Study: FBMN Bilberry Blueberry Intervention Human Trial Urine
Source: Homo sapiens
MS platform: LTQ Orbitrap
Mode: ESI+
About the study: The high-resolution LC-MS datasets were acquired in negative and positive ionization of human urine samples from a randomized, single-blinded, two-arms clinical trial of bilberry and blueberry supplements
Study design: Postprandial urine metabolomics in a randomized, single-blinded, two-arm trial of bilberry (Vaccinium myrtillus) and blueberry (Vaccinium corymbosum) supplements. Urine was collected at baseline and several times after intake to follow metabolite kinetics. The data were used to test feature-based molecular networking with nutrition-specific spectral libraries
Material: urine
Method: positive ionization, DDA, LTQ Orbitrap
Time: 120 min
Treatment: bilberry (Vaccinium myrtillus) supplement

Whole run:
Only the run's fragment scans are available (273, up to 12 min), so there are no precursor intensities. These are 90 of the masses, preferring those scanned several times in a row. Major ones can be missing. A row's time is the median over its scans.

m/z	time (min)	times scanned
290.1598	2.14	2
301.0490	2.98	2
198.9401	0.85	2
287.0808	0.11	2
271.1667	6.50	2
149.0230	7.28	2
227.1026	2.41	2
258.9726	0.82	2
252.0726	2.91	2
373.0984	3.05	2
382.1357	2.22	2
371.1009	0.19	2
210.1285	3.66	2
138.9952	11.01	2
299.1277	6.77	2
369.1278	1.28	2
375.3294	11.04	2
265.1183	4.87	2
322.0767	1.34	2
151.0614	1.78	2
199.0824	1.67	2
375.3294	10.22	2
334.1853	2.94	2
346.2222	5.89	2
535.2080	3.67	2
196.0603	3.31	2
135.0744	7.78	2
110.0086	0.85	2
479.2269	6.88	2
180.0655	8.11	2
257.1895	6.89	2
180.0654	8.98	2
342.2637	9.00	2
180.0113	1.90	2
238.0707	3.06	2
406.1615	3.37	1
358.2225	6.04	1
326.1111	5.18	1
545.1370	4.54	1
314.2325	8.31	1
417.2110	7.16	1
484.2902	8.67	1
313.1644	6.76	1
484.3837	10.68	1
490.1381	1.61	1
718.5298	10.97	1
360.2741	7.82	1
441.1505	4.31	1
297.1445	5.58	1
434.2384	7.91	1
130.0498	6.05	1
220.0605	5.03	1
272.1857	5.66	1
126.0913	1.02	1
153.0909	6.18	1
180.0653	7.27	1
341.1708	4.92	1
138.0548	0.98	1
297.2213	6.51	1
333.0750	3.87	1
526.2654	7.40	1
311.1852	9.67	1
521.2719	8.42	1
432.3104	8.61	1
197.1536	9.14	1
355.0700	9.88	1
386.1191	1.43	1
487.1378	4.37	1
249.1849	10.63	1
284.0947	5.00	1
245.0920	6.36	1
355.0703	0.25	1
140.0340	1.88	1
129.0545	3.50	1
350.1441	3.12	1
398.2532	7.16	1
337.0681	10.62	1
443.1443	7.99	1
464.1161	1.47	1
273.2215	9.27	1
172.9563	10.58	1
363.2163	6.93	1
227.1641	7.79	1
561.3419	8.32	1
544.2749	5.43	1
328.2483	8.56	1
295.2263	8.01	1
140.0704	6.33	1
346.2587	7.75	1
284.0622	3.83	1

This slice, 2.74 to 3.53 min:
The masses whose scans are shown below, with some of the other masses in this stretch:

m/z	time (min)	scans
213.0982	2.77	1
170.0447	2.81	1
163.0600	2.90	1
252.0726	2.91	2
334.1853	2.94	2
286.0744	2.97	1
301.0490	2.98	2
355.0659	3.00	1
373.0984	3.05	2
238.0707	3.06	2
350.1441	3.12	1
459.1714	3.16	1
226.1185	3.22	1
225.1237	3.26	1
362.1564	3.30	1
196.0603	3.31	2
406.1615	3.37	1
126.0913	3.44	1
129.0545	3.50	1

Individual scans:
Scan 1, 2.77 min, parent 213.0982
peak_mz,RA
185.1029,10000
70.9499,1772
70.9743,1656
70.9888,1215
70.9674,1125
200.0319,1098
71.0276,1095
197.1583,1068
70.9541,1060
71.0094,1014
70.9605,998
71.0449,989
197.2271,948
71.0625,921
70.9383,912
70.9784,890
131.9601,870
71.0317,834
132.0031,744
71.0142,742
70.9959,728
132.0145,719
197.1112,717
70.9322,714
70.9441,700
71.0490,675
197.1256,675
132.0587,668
Precursor loses CO to 185.1029.

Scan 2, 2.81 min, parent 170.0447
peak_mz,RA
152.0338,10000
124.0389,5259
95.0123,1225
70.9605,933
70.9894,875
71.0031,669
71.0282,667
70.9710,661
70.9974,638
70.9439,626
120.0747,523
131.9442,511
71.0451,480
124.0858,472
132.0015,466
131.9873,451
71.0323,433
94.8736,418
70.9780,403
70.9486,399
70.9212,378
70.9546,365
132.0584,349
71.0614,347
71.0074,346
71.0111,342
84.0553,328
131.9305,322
Likely formula C7H7NO4 ([M+H]+, ion C7H8NO4+). A better scan would help confirm this. Confidence 0.84.
Candidates for C7H7NO4 [M+H]+, with the chance of each: 8% N-(2-furoyl)glycine, O=C(O)CNC(=O)c1ccco1 | 3% 3,5-Dihydroxyanthranilic acid, Nc1c(O)cc(O)cc1C(=O)O | 89% something else
Peak formulas, by exact mass: 95.0123 C5H3O2+ | 124.0389 C6H6NO2+ | 152.0338 C7H6NO3+

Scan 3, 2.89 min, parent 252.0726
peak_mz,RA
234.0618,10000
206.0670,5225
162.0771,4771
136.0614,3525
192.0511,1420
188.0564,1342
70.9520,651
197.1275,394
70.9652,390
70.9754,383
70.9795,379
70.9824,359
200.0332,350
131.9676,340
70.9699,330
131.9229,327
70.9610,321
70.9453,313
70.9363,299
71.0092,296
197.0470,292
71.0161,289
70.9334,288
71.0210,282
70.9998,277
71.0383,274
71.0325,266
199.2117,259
Likely formula C9H9N5O4 ([M+H]+, ion C9H10N5O4+). A better scan would help confirm this. Confidence 0.79.
Candidates for C9H9N5O4 [M+H]+, with the chance of each: 27% 2-(9H-purin-6-ylamino)butanedioic acid, O=C(O)CC(Nc1ncnc2[nH]cnc12)C(=O)O | 73% something else
Peak formulas, by exact mass: 136.0614 C5H6N5+ | 162.0771 C7H8N5+ | 188.0564 C8H6N5O+ | 192.0511 C7H6N5O2+ | 206.0670 C8H8N5O2+ | 234.0618 C9H8N5O3+

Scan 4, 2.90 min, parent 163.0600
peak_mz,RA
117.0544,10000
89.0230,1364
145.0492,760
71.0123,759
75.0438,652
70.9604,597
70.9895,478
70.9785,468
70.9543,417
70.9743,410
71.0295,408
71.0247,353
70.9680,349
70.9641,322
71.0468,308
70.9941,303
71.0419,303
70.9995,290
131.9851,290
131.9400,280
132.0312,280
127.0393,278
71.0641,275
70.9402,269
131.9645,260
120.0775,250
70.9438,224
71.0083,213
Ion formula C6H11O5+; adduct and structure open. Confidence 1.00.
Peak formulas, by exact mass: 71.0123 C3H3O2+ | 75.0438 C3H7O2+ | 89.0230 C3H5O3+ | 117.0544 C5H9O3+ | 145.0492 C6H9O4+

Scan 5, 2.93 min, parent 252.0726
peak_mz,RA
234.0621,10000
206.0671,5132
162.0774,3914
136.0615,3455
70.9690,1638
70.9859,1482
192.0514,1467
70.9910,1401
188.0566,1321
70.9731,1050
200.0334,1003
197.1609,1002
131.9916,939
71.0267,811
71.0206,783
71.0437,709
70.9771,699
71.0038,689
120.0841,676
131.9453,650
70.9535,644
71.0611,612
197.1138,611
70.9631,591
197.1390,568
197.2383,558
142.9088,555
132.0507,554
Likely formula C9H9N5O4 ([M+H]+, ion C9H10N5O4+). Confidence 0.77.
Candidates for C9H9N5O4 [M+H]+, with the chance of each: 29% 2-(9H-purin-6-ylamino)butanedioic acid, O=C(O)CC(Nc1ncnc2[nH]cnc12)C(=O)O | 71% something else
Peak formulas, by exact mass: 71.0611 C3H7N2+ | 136.0615 C5H6N5+ | 162.0774 C7H8N5+ | 188.0566 C8H6N5O+ | 192.0514 C7H6N5O2+ | 206.0671 C8H8N5O2+ | 234.0621 C9H8N5O3+

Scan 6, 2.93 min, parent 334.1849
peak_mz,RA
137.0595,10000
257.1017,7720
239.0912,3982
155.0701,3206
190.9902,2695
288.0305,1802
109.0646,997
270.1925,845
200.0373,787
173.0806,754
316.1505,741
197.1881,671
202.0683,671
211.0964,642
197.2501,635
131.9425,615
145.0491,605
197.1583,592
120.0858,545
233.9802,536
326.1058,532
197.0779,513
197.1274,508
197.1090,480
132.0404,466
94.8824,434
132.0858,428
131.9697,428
Ion formula probably C15H28NO7+. Confidence 0.73.
Peak formulas, by exact mass: 109.0646 C7H9O+ | 137.0595 C8H9O2+ | 145.0491 C6H9O4+ | 155.0701 C8H11O3+ | 173.0806 C8H13O4+ | 239.0912 C12H15O5+ | 257.1017 C12H17O6+

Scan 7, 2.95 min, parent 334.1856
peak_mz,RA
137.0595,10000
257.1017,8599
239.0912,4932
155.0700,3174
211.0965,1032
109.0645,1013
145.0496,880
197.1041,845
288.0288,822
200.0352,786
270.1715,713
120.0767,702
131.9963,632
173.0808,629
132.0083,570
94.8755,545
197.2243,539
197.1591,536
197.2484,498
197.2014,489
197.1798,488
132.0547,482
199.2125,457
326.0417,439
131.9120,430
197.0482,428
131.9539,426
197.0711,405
Ion formula probably C15H28NO7+. Confidence 0.73.
Peak formulas, by exact mass: 109.0645 C7H9O+ | 137.0595 C8H9O2+ | 145.0496 C6H9O4+ | 155.0700 C8H11O3+ | 173.0808 C8H13O4+ | 239.0912 C12H15O5+ | 257.1017 C12H17O6+

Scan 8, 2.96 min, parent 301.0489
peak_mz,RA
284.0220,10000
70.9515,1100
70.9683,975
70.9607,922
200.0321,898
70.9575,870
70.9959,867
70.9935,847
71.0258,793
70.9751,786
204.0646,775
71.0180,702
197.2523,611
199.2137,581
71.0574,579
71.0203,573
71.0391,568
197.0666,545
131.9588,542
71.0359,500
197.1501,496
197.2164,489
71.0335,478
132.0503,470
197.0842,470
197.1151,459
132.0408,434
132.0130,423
Precursor loses NH3 to 284.0220. Tentative formulas, best first: C11H13N2O6S+, score 0.24.

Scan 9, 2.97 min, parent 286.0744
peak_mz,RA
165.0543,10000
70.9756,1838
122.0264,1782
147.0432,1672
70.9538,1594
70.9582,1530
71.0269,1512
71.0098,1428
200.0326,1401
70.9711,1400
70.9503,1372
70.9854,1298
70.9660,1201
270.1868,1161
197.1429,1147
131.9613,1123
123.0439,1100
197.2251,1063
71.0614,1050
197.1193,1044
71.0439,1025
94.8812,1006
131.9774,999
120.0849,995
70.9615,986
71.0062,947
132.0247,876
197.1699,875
Likely formula C12H15NO5S ([M+H]+, ion C12H16NO5S+). Some main peaks are unassigned, so the spectrum may be mixed.

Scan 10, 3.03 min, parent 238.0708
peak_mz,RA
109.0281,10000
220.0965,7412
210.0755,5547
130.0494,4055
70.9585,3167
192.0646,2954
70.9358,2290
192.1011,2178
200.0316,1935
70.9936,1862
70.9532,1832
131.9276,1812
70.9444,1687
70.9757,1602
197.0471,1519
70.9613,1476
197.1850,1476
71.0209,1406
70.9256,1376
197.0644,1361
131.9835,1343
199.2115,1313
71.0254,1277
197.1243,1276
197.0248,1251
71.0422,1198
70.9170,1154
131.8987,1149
Ion formula C11H12NO5+; adduct and structure open. Some main peaks are unassigned, so the spectrum may be mixed.

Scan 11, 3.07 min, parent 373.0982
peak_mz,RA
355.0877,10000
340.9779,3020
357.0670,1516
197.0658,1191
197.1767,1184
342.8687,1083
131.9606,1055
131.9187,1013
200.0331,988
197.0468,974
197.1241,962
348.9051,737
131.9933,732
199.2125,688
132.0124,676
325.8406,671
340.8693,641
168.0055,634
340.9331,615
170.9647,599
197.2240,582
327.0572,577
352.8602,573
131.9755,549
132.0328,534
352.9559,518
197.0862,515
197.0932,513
Precursor loses H2O to 355.0877, C6H8O6 to 197.0658.

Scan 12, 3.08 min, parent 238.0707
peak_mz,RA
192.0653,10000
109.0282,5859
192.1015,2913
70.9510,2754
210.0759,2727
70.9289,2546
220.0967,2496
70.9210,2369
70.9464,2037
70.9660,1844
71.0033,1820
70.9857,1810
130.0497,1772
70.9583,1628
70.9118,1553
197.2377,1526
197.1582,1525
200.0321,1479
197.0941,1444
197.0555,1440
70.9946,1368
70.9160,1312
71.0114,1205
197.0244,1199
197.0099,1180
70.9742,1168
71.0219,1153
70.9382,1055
Ion formula C11H12NO5+; adduct and structure open. Some main peaks are unassigned, so the spectrum may be mixed.

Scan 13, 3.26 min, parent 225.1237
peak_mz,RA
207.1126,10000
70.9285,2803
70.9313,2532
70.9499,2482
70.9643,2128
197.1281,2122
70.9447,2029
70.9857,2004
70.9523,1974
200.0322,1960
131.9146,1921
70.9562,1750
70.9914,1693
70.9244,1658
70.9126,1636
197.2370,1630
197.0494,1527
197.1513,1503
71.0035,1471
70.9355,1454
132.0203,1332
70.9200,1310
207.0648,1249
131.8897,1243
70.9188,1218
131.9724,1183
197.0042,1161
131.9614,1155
Precursor loses H2O to 207.1126, CO to 197.1281. Tentative formulas, best first: C11H17N2O3+, score 0.18.

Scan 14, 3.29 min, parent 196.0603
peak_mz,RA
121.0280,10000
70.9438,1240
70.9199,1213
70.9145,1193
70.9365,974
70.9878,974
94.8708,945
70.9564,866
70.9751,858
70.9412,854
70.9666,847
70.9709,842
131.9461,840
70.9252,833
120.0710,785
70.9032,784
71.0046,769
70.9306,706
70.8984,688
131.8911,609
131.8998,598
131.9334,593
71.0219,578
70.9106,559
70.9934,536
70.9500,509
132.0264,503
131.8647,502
Ion formula C9H10NO4+; adduct and structure open. Confidence 0.98.
Peak formulas, by exact mass: 121.0280 C7H5O2+

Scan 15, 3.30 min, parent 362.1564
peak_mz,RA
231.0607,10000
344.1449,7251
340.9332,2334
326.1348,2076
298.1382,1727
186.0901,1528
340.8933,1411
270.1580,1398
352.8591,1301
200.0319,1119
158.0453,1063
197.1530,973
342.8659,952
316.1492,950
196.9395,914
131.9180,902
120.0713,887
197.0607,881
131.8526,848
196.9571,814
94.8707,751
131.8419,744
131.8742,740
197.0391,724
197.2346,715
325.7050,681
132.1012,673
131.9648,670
Ion formula probably C14H24N3O8+. A better scan would help confirm this. Confidence 0.63.
Peak formulas, by exact mass: 132.1012 C6H14NO2+ | 158.0453 C6H8NO4+ | 186.0901 C12H12NO+ | 197.0391 C4H9N2O7+ | 197.1530 C12H21O2+ | 231.0607 C8H11N2O6+ | 298.1382 C13H20N3O5+ | 316.1492 C13H22N3O6+ | 326.1348 C14H20N3O6+ | 344.1449 C14H22N3O7+

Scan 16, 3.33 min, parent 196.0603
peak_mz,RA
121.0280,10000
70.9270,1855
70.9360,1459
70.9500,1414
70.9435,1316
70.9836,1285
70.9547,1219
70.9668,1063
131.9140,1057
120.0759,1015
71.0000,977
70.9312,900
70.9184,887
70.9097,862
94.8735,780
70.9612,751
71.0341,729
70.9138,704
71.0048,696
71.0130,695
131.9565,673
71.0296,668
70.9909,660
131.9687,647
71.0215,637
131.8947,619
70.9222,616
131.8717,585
Ion formula C9H10NO4+; adduct and structure open. Some main peaks are unassigned, so the spectrum may be mixed.

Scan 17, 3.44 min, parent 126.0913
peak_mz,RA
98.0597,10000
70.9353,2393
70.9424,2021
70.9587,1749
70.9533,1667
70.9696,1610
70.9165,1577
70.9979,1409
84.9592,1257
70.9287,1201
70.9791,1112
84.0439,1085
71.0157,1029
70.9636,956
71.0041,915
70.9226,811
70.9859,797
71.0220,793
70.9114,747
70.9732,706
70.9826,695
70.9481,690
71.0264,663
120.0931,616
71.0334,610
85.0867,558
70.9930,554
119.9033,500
Ion formula C7H12NO+; adduct and structure open. A better scan would help confirm this. Some main peaks are unassigned, so the spectrum may be mixed.

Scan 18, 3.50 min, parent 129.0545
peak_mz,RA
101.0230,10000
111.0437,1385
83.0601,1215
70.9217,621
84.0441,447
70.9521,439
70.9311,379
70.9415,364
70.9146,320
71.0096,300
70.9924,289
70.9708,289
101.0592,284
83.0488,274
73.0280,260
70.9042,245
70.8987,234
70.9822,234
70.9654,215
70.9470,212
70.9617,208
Likely formula C6H8O3 ([M+H]+, ion C6H9O3+). Confidence 0.83.
Peak formulas, by exact mass: 101.0230 C4H5O3+ | 111.0437 C6H7O2+

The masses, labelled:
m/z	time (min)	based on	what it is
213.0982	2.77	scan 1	unlabelled
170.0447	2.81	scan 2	probably C7H7NO4 [M+H]+
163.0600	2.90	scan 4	C6H11O5+
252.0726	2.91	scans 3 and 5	probably C9H9N5O4 [M+H]+
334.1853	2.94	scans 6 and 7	tentatively C15H28NO7+
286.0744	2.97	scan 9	probably C12H15NO5S [M+H]+ (the spectrum may be mixed)
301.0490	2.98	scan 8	unlabelled
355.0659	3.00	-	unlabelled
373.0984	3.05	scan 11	unlabelled
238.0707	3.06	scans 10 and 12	probably C11H12NO5+ (the spectrum may be mixed)
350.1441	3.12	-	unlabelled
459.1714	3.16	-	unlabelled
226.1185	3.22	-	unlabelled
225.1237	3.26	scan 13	unlabelled
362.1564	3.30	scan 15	tentatively C14H24N3O8+
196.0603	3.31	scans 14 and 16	C9H10NO4+
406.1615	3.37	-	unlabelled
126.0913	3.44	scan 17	probably C7H12NO+ (the spectrum may be mixed)
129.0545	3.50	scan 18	probably C6H8O3 [M+H]+